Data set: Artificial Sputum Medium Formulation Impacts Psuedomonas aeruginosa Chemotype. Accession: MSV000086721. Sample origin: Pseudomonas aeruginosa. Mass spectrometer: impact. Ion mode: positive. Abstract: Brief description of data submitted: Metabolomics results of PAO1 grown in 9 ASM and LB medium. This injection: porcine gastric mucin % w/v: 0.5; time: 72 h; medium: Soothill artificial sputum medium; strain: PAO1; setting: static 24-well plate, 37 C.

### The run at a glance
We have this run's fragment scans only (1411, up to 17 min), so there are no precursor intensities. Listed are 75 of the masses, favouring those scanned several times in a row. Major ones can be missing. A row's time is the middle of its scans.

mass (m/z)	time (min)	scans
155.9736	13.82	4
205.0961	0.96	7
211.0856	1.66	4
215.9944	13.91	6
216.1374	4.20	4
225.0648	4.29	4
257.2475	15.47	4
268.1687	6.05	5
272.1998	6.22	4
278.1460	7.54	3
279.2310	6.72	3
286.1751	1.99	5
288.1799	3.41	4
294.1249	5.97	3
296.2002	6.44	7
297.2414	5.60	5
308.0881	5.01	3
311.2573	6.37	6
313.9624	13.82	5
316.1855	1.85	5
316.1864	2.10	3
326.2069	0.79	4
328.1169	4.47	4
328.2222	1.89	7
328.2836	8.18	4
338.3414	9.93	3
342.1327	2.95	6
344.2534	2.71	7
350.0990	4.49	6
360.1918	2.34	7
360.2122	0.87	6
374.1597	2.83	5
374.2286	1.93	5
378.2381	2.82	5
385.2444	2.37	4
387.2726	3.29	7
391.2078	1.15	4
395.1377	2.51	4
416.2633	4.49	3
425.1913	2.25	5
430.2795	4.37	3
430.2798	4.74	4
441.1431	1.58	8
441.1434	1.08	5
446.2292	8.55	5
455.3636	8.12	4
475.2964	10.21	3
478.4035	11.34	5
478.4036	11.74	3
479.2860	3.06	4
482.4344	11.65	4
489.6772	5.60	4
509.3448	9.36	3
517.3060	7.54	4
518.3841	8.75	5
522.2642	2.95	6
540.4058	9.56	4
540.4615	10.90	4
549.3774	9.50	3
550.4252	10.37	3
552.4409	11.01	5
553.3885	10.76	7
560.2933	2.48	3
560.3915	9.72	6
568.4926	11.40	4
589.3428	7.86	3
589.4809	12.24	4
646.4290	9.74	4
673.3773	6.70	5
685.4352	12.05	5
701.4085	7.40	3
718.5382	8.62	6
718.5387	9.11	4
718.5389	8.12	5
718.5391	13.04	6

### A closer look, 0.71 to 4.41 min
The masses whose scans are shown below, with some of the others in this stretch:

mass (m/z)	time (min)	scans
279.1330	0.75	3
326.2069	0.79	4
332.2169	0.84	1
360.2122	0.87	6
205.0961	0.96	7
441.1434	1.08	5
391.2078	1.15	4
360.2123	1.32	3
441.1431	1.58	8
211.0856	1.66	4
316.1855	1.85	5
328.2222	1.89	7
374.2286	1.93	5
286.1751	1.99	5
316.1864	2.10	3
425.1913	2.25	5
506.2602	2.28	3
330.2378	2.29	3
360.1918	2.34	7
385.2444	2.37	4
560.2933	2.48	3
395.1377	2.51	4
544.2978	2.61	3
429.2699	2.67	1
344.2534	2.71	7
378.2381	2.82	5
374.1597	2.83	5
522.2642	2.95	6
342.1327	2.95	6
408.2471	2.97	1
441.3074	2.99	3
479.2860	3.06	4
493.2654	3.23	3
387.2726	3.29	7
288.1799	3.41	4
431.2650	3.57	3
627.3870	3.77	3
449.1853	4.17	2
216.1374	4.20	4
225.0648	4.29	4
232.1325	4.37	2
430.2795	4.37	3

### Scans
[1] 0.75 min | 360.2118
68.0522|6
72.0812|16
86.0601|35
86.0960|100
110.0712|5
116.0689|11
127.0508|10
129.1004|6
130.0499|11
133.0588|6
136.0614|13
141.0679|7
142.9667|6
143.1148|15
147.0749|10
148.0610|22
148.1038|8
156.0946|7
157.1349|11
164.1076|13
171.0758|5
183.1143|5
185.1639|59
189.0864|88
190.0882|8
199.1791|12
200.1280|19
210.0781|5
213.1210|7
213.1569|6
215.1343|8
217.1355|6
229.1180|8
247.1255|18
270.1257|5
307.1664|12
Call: Ion C16H30N3O6+, likely [M+H]+ of C16H29N3O6; structure open. Estimated probability 0.96.
Peak formulas, by exact mass:
  m/z 72.0812 C4H10N+
  m/z 86.0601 C4H8NO+
  m/z 86.0960 C5H12N+
  m/z 110.0712 C5H8N3+
  m/z 127.0508 C5H7N2O2+
  m/z 130.0499 C5H8NO3+
  m/z 136.0614 C7H8N2O+•
  m/z 147.0749 C5H11N2O3+
  m/z 148.0610 C5H10NO4+
  m/z 164.1076 C10H14NO+ loss of C6H16N2O5
  m/z 171.0758 C7H11N2O3+ loss of C9H19NO3
  m/z 185.1639 C10H21N2O+ loss of C6H9NO5
  m/z 189.0864 C7H13N2O4+ loss of C9H17NO2
  m/z 199.1791 C11H23N2O+ loss of C5H7NO5
  m/z 200.1280 C10H18NO3+ loss of C6H12N2O3
  m/z 213.1210 C10H17N2O3+ loss of C6H13NO3
  m/z 229.1180 C10H17N2O4+ loss of C6H13NO2
  m/z 307.1664 C16H23N2O4+ loss of 2 H2O + NH3

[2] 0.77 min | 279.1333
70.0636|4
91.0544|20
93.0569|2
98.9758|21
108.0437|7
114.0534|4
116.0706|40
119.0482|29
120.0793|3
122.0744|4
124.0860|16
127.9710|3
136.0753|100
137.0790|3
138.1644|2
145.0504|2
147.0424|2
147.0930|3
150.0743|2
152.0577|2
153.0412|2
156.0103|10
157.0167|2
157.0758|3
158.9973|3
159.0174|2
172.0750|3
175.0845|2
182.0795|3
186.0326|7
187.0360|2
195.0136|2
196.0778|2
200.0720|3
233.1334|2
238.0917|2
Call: [M+H]+ of C14H18N2O4. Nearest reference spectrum tyrosyl-proline, NC(Cc1ccc(O)cc1)C(=O)N1CCCC1C(=O)O; the fit is partial, so an isomer is as likely.
Peak formulas, by exact mass:
  m/z 91.0544 C7H7+ loss of C7H12N2O4
  m/z 114.0534 C5H8NO2+ loss of C9H11NO2
  m/z 116.0706 C5H10NO2+ loss of C9H9NO2
  m/z 119.0482 C8H7O+ loss of C6H12N2O3
  m/z 136.0753 C8H10NO+ loss of C6H9NO3
  m/z 147.0424 C9H7O2+ loss of C5H12N2O2

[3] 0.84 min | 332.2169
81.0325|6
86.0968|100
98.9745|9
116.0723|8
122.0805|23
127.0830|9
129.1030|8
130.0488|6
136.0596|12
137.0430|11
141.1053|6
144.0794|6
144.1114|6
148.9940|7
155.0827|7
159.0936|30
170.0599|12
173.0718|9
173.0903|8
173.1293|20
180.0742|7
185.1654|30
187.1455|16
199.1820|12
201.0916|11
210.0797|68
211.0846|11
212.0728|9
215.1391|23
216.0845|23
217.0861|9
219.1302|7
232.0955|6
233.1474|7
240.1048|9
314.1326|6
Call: Ion formula probably C15H30N3O5+. Estimated probability 0.84.
Peak formulas, by exact mass:
  m/z 81.0325 C5H5O+
  m/z 86.0968 C5H12N+
  m/z 122.0805 C4H12NO3+
  m/z 129.1030 C6H13N2O+
  m/z 130.0488 C5H8NO3+
  m/z 136.0596 C4H10NO4+ loss of C11H20N2O
  m/z 137.0430 C4H9O5+ loss of C11H21N3
  m/z 144.0794 C10H10N+
  m/z 144.1114 C6H14N3O+ loss of C9H16O4
  m/z 170.0599 C11H8NO+
  m/z 173.0903 C7H13N2O3+ loss of C8H17NO2
  m/z 185.1654 C10H21N2O+ loss of C5H9NO4
  m/z 215.1391 C10H19N2O3+ loss of C5H11NO2
  m/z 216.0845 C9H14NO5+ loss of C6H16N2
  m/z 233.1474 C10H21N2O4+ loss of C5H9NO
Ranked candidates for C15H29N3O5 [M+H]+:
  0.16 Marimastat, CNC(=O)C(NC(=O)C(CC(C)C)C(O)C(=O)NO)C(C)(C)C
  0.07 Ile-Leu-Ser, CCC(C)C(N)C(=O)NC(CC(C)C)C(=O)NC(CO)C(=O)O
  0.07 Leu-Leu-Ser, CC(C)CC(N)C(=O)NC(CC(C)C)C(=O)NC(CO)C(=O)O
  0.06 Leu-Ser-Leu, CC(C)CC(N)C(=O)NC(CO)C(=O)NC(CC(C)C)C(=O)O
  0.64 other

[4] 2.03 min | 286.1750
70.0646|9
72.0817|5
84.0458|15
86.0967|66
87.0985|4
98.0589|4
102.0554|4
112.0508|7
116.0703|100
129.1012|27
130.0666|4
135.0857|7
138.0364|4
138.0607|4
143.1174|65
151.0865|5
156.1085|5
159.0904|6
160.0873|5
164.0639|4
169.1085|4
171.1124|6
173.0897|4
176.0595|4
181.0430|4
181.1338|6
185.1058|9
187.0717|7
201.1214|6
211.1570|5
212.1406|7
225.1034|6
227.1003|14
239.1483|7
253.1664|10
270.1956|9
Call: Ion C13H24N3O4+, likely [M+H]+ of C13H23N3O4; structure open. Estimated probability 0.97.
Peak formulas, by exact mass:
  m/z 70.0646 C4H8N+
  m/z 72.0817 C4H10N+
  m/z 86.0967 C5H12N+
  m/z 112.0508 C4H6N3O+ loss of C9H18O3
  m/z 116.0703 C5H10NO2+ loss of C8H14N2O2
  m/z 129.1012 C6H13N2O+ loss of C7H11NO3
  m/z 143.1174 C7H15N2O+ loss of C6H9NO3
  m/z 151.0865 C8H11N2O+ loss of C5H13NO3
  m/z 159.0904 C10H11N2+
  m/z 171.1124 C8H15N2O2+ loss of C5H9NO2
  m/z 181.1338 C10H17N2O+ loss of C3H7NO3
  m/z 185.1058 C12H13N2+
  m/z 187.0717 C7H11N2O4+ loss of C6H13N
  m/z 201.1214 C9H17N2O3+ loss of C4H7NO
  m/z 227.1003 C10H15N2O4+ loss of C3H9N
Ranked candidates for C13H23N3O4 [M+H]+:
  0.07 CC(C)CC(N)C(=O)NCC(=O)N1CCCC1C(=O)O
  0.07 Ile-Gly-Pro, CCC(C)C(N)C(=O)NCC(=O)N1CCCC1C(=O)O
  0.05 Gly-Ile-Pro, CCC(C)C(NC(=O)CN)C(=O)N1CCCC1C(=O)O
  0.04 Gly-Leu-Pro, CC(C)CC(NC(=O)CN)C(=O)N1CCCC1C(=O)O
  0.77 other

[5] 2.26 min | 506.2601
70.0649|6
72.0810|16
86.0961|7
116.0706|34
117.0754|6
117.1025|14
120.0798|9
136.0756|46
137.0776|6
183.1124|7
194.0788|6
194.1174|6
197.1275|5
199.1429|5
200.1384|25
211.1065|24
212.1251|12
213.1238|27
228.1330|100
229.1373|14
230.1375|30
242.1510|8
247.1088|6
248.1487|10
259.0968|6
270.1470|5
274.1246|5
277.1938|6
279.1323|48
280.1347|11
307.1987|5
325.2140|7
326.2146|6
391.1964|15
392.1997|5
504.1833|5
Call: Ion C24H36N5O7+, likely [M+H]+ of C24H35N5O7; structure open. Estimated probability 0.94.
Peak formulas, by exact mass:
  m/z 70.0649 C4H8N+
  m/z 72.0810 C4H10N+
  m/z 86.0961 C5H12N+
  m/z 116.0706 C5H10NO2+
  m/z 117.1025 C5H13N2O+
  m/z 120.0798 C8H10N+
  m/z 136.0756 C8H10NO+
  m/z 183.1124 C9H15N2O2+
  m/z 194.1174 C11H16NO2+
  m/z 197.1275 C10H17N2O2+
  m/z 199.1429 C10H19N2O2+
  m/z 200.1384 C9H18N3O2+
  m/z 211.1065 C10H15N2O3+
  m/z 212.1251 C9H16N4O2+•
  m/z 213.1238 C10H17N2O3+
  m/z 228.1330 C10H18N3O3+
  m/z 270.1470 C17H20NO2+
  m/z 277.1938 C21H25+
  m/z 279.1323 C14H19N2O4+
  m/z 391.1964 C19H27N4O5+ loss of C5H9NO2
Ranked candidates for C24H35N5O7 [M+H]+:
  0.22 CC(C)C(N)C(=O)NC(CCC(N)=O)C(=O)NC(Cc1ccc(O)cc1)C(=O)N1CCCC1C(=O)O (in silico)
  0.78 other

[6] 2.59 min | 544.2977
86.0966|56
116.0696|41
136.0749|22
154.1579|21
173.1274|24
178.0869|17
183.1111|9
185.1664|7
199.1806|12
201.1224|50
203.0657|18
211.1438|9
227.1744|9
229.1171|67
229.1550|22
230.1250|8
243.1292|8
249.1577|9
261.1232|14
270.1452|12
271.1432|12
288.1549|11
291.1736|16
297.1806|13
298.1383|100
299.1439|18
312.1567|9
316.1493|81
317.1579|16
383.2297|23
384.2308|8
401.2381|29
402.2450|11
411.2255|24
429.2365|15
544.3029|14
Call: Ion C24H42N5O9+, likely [M+H]+ of C24H41N5O9; structure open. Estimated probability 0.93. Likely class: Polypeptides.
Peak formulas, by exact mass:
  m/z 86.0966 C5H12N+
  m/z 116.0696 C5H10NO2+
  m/z 136.0749 C8H10NO+
  m/z 154.1579 C10H20N+
  m/z 173.1274 C8H17N2O2+
  m/z 178.0869 C10H12NO2+
  m/z 183.1111 C9H15N2O2+
  m/z 199.1806 C11H23N2O+
  m/z 201.1224 C9H17N2O3+
  m/z 203.0657 C7H11N2O5+
  m/z 211.1438 C11H19N2O2+
  m/z 227.1744 C12H23N2O2+
  m/z 229.1171 C10H17N2O4+
  m/z 229.1550 C11H21N2O3+
  m/z 230.1250 C8H16N5O3+
  m/z 243.1292 C6H19N4O6+
  m/z 249.1577 C14H21N2O2+
  m/z 261.1232 C14H17N2O3+
  m/z 271.1432 C16H19N2O2+
  m/z 288.1549 C12H22N3O5+
  m/z 291.1736 C21H23O+
  m/z 297.1806 C15H25N2O4+
  m/z 298.1383 C13H20N3O5+
  m/z 316.1493 C13H22N3O6+
  m/z 317.1579 C15H25O7+
  m/z 401.2381 C18H33N4O6+ loss of C6H9NO3
Ranked candidates for C24H41N5O9 [M+H]+:
  0.08 CCC(C)C(NC(=O)C(CC(=O)O)NC(=O)C(CO)NC(=O)C(N)CC(C)C)C(=O)N1CCCC1C(=O)O (in silico)
  0.03 CCC(C)C(NC(=O)C(N)CC(=O)O)C(=O)NC(CO)C(=O)NC(C(=O)N1CCCC1C(=O)O)C(C)CC (in silico)
  0.89 other

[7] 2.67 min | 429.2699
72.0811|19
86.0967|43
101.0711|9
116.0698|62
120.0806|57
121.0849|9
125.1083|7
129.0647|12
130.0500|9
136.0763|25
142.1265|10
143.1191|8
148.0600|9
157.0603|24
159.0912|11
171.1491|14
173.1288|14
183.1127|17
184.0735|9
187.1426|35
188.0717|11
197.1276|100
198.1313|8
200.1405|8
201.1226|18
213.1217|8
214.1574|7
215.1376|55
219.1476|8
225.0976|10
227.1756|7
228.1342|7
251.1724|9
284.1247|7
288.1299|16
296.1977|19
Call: Composition C20H37N4O6+; not identified further. Estimated probability 0.92.
Peak formulas, by exact mass:
  m/z 72.0811 C4H10N+
  m/z 86.0967 C5H12N+
  m/z 101.0711 C4H9N2O+
  m/z 116.0698 C5H10NO2+
  m/z 120.0806 C8H10N+
  m/z 129.0647 C5H9N2O2+
  m/z 130.0500 C5H8NO3+
  m/z 136.0763 C8H10NO+
  m/z 148.0600 C5H10NO4+
  m/z 157.0603 C6H9N2O3+
  m/z 159.0912 C10H11N2+
  m/z 171.1491 C9H19N2O+
  m/z 173.1288 C8H17N2O2+
  m/z 183.1127 C9H15N2O2+
  m/z 187.1426 C9H19N2O2+
  m/z 197.1276 C10H17N2O2+
  m/z 201.1226 C9H17N2O3+
  m/z 213.1217 C10H17N2O3+
  m/z 214.1574 C15H20N+
  m/z 215.1376 C10H19N2O3+
  m/z 219.1476 C13H19N2O+
  m/z 225.0976 C9H13N4O3+
  m/z 227.1756 C12H23N2O2+
  m/z 228.1342 C10H18N3O3+
  m/z 288.1299 C12H20N2O6+•

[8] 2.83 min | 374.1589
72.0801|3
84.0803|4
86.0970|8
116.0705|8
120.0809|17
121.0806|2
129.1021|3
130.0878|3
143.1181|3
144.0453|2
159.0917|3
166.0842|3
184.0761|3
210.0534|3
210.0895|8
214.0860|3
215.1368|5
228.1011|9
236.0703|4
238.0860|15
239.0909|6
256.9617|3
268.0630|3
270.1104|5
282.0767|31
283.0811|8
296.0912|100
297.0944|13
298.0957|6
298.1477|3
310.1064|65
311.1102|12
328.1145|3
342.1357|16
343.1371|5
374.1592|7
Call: Ion C20H24NO6+, likely [M+H]+ of C20H23NO6; structure open. Estimated probability 0.91.
Peak formulas, by exact mass:
  m/z 84.0803 C5H10N+
  m/z 86.0970 C5H12N+
  m/z 116.0705 C5H10NO2+
  m/z 120.0809 C8H10N+
  m/z 210.0895 C14H12NO+ loss of C6H12O5
  m/z 228.1011 C14H14NO2+ loss of C6H10O4
  m/z 238.0860 C15H12NO2+ loss of C5H12O4
  m/z 270.1104 C16H16NO3+ loss of C4H8O3
  m/z 296.0912 C17H14NO4+
  m/z 310.1064 C18H16NO4+
  m/z 374.1592 C20H24NO6+ precursor

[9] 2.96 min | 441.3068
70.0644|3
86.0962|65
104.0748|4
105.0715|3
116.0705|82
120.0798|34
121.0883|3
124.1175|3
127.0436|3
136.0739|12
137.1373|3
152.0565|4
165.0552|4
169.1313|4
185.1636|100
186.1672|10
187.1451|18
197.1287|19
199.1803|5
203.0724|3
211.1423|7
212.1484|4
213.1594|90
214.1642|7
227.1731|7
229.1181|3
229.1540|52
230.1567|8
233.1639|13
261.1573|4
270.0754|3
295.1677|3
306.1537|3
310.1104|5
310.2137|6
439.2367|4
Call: Ion C22H41N4O5+, likely [M+H]+ of C22H40N4O5; structure open. Estimated probability 0.95.
Peak formulas, by exact mass:
  m/z 86.0962 C5H12N+
  m/z 116.0705 C5H10NO2+
  m/z 120.0798 C8H10N+
  m/z 136.0739 C6H8N4+•
  m/z 165.0552 C9H9O3+
  m/z 185.1636 C10H21N2O+
  m/z 197.1287 C10H17N2O2+
  m/z 199.1803 C11H23N2O+
  m/z 211.1423 C11H19N2O2+
  m/z 213.1594 C11H21N2O2+
  m/z 227.1731 C12H23N2O2+
  m/z 229.1540 C11H21N2O3+
  m/z 233.1639 C14H21N2O+

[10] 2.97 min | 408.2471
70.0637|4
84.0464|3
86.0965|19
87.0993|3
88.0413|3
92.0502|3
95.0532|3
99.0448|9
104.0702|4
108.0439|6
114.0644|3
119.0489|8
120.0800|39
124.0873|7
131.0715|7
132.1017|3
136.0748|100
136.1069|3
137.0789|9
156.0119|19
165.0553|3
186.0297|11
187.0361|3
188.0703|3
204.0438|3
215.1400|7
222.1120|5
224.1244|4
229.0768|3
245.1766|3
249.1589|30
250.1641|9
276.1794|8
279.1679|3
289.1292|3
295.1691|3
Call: Tentatively Tyr-Leu-Ile, CCC(C)C(NC(=O)C(CC(C)C)NC(=O)C(N)Cc1ccc(O)cc1)C(=O)O or a related isomer (C21H33N3O5, [M+H]+). Estimated probability 0.51. Likely class: Polypeptides.
Peak formulas, by exact mass:
  m/z 86.0965 C5H12N+
  m/z 99.0448 C5H7O2+
  m/z 104.0702 C4H10NO2+
  m/z 108.0439 C6H6NO+
  m/z 119.0489 C8H7O+
  m/z 120.0800 C8H10N+
  m/z 124.0873 C6H10N3+
  m/z 136.0748 C8H10NO+
  m/z 222.1120 C12H16NO3+ loss of C9H18N2O2
  m/z 249.1589 C14H21N2O2+ loss of C7H13NO3
  m/z 276.1794 C13H26NO5+ loss of C8H8N2

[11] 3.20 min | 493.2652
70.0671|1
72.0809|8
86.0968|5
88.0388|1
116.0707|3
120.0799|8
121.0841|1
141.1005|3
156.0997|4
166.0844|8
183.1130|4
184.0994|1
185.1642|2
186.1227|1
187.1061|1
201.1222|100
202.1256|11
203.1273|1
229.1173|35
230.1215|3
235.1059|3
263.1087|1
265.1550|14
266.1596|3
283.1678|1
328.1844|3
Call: Ion C24H37N4O7+, likely [M+H]+ of C24H36N4O7; structure open. Estimated probability 0.94. Likely class: Polypeptides.
Peak formulas, by exact mass:
  m/z 72.0809 C4H10N+
  m/z 86.0968 C5H12N+
  m/z 120.0799 C8H10N+
  m/z 201.1222 C9H17N2O3+
  m/z 229.1173 C10H17N2O4+
  m/z 265.1550 C14H21N2O3+
Ranked candidates for C24H36N4O7 [M+H]+:
  0.08 CCC(C)C(NC(=O)C(N)CC(=O)O)C(=O)NC(C(=O)NC(Cc1ccccc1)C(=O)O)C(C)C (in silico)
  0.03 CC(C)CC(NC(=O)C(N)CC(=O)O)C(=O)NC(C(=O)NC(Cc1ccccc1)C(=O)O)C(C)C (in silico)
  0.89 other

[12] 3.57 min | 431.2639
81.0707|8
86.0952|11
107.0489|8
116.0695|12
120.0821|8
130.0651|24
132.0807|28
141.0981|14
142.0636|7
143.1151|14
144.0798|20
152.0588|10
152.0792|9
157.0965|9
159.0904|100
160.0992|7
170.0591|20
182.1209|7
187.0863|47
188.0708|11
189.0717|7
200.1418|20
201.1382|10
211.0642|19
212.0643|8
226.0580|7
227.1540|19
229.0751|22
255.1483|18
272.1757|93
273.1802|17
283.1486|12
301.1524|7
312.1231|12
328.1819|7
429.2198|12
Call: Tentatively CCC(C)C(NC(=O)C(N)Cc1c[nH]c2ccccc12)C(=O)NC(CC(C)C)C(=O)O or a related isomer (C23H34N4O4, [M+H]+). Estimated probability 0.52.
Peak formulas, by exact mass:
  m/z 81.0707 C6H9+
  m/z 86.0952 C5H12N+
  m/z 107.0489 C7H7O+
  m/z 116.0695 C5H10NO2+
  m/z 130.0651 C9H8N+
  m/z 132.0807 C9H10N+
  m/z 142.0636 C10H8N+
  m/z 144.0798 C10H10N+
  m/z 157.0965 C7H13N2O2+
  m/z 159.0904 C10H11N2+
  m/z 170.0591 C11H8NO+
  m/z 187.0863 C11H11N2O+
  m/z 188.0708 C11H10NO2+
  m/z 200.1418 C14H18N+
  m/z 201.1382 C13H17N2+
  m/z 212.0643 C8H10N3O4+
  m/z 227.1540 C15H19N2+
  m/z 229.0751 C16H9N2+
  m/z 255.1483 C16H19N2O+ loss of C7H16N2O3
  m/z 272.1757 C16H22N3O+ loss of C7H13NO3
  m/z 301.1524 C17H21N2O3+ loss of C6H14N2O
  m/z 328.1819 C22H22N3+
Ranked candidates for C23H34N4O4 [M+H]+:
  0.12 CCC(C)C(NC(=O)C(N)Cc1c[nH]c2ccccc12)C(=O)NC(CC(C)C)C(=O)O
  0.11 CCC(C)C(NC(=O)C(CC(C)C)NC(=O)C(N)Cc1c[nH]c2ccccc12)C(=O)O
  0.09 CCC(C)C(NC(=O)C(NC(=O)C(N)Cc1c[nH]c2ccccc12)C(C)CC)C(=O)O
  0.09 CC(C)CC(NC(=O)C(CC(C)C)NC(=O)C(N)Cc1c[nH]c2ccccc12)C(=O)O
  0.59 other

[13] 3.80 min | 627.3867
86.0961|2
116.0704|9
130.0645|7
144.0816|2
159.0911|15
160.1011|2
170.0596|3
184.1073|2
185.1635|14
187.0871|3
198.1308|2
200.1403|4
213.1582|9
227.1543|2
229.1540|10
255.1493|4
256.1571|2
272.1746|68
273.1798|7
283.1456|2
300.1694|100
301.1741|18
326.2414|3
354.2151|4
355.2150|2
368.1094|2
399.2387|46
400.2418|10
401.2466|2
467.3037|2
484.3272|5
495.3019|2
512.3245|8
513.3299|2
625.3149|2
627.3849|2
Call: Ion C33H51N6O6+, likely [M+H]+ of C33H50N6O6; structure open. Estimated probability 0.93. Likely class: Polypeptides.
Peak formulas, by exact mass:
  m/z 116.0704 C5H10NO2+
  m/z 130.0645 C9H8N+
  m/z 159.0911 C10H11N2+
  m/z 185.1635 C10H21N2O+
  m/z 213.1582 C11H21N2O2+
  m/z 229.1540 C11H21N2O3+
  m/z 272.1746 C16H22N3O+
  m/z 300.1694 C17H22N3O2+
  m/z 354.2151 C21H28N3O2+
  m/z 399.2387 C22H31N4O3+
  m/z 627.3849 C33H51N6O6+ precursor

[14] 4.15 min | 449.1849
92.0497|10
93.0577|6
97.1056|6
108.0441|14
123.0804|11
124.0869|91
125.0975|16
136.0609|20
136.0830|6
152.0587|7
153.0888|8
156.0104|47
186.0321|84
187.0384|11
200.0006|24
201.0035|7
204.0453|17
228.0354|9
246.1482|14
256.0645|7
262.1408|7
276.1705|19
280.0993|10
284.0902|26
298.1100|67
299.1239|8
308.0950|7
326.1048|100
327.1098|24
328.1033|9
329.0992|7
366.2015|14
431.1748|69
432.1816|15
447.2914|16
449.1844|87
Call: Ion C21H29N4O5S+, likely [M+H]+ of C21H28N4O5S; structure open. Estimated probability 0.92.
Peak formulas, by exact mass:
  m/z 92.0497 C6H6N+
  m/z 108.0441 C6H6NO+
  m/z 123.0804 C8H11O+
  m/z 124.0869 C6H10N3+
  m/z 136.0609 C4H10NO4+
  m/z 156.0104 C6H6NO2S+
  m/z 200.0006 C7H6NO4S+
  m/z 246.1482 C15H20NO2+
  m/z 256.0645 C11H14NO4S+ loss of C10H15N3O
  m/z 276.1705 C15H22N3O2+ loss of C6H7NO3S
  m/z 280.0993 C14H18NO3S+ loss of C7H11N3O2
  m/z 284.0902 C16H14NO4+ loss of C5H15N3OS
  m/z 298.1100 C14H20NO4S+ loss of C7H9N3O
  m/z 308.0950 C15H18NO4S+ loss of C6H11N3O
  m/z 326.1048 C15H20NO5S+ loss of C6H9N3
  m/z 431.1748 C21H27N4O4S+ loss of H2O
  m/z 432.1816 C21H28N4O4S+•
  m/z 449.1844 C21H29N4O5S+ precursor
Ranked candidates for C21H28N4O5S [M+H]+:
  0.20 Cc1cc(C)nc(NS(=O)(=O)c2ccc(NC(=O)CCCCCCCC(=O)O)cc2)n1 (in silico)
  0.80 other

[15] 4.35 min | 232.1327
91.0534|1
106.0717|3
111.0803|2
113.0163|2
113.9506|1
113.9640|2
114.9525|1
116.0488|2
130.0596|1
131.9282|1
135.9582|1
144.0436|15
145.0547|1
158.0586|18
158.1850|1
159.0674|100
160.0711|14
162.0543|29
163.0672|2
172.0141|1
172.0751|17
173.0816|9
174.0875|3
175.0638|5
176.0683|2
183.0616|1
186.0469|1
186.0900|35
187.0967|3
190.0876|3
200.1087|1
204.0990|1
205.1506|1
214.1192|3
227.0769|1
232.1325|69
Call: Ion C14H18NO2+, likely [M+H]+ of C14H17NO2; structure open. Estimated probability 0.98. Likely class: Quinolines and derivatives.
Peak formulas, by exact mass:
  m/z 144.0436 C9H6NO+ loss of C5H12O
  m/z 158.0586 C10H8NO+ loss of C4H10O
  m/z 159.0674 C10H9NO+•
  m/z 162.0543 C9H8NO2+ loss of C5H10
  m/z 172.0751 C11H10NO+ loss of C3H8O
  m/z 186.0900 C12H12NO+ loss of C2H6O
  m/z 232.1325 C14H18NO2+ precursor
Ranked candidates for C14H17NO2 [M+H]+:
  0.50 1-hydroxy-2-pentylquinolin-4-one, CCCCCc1cc(=O)c2ccccc2n1O
  0.50 other

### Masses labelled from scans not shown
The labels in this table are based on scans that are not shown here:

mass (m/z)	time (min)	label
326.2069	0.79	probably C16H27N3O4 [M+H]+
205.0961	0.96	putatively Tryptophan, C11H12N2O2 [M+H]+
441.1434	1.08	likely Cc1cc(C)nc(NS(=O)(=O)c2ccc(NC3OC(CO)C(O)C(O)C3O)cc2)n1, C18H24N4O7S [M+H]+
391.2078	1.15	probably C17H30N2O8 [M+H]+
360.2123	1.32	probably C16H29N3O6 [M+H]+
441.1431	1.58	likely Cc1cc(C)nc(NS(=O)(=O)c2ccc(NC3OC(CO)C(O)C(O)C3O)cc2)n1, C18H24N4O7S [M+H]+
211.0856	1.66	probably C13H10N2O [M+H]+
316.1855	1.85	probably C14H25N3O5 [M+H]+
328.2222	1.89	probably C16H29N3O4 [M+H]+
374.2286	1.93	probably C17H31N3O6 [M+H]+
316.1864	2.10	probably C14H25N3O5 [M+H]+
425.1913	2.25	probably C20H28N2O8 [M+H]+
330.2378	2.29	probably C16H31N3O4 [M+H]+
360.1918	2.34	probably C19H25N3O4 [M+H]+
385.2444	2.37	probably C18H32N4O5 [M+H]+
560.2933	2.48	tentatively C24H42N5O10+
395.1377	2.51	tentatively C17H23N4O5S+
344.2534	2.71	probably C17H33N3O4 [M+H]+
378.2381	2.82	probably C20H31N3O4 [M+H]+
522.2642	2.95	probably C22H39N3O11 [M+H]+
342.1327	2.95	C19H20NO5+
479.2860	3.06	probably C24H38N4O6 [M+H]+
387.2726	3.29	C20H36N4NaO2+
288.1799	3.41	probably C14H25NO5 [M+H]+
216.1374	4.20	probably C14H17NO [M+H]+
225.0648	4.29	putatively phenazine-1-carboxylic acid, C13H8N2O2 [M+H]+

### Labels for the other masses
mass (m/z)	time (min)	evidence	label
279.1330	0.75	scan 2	tentatively tyrosyl-proline or an isomer, C14H18N2O4 [M+H]+
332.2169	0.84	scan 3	tentatively C15H30N3O5+
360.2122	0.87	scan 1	probably C16H29N3O6 [M+H]+
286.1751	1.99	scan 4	probably C13H23N3O4 [M+H]+
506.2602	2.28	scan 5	probably C24H35N5O7 [M+H]+
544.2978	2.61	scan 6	probably C24H41N5O9 [M+H]+
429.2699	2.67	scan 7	C20H37N4O6+
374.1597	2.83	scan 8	probably C20H23NO6 [M+H]+
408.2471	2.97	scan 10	tentatively Tyr-Leu-Ile or an isomer, C21H33N3O5 [M+H]+
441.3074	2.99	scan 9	probably C22H40N4O5 [M+H]+
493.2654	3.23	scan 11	probably C24H36N4O7 [M+H]+
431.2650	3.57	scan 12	tentatively CCC(C)C(NC(=O)C(N)Cc1c[nH]c2ccccc12)C(=O)NC(CC(C)C)C(=O)O or an isomer, C23H34N4O4 [M+H]+
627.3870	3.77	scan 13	probably C33H50N6O6 [M+H]+
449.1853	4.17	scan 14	probably C21H28N4O5S [M+H]+
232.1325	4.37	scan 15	probably C14H17NO2 [M+H]+
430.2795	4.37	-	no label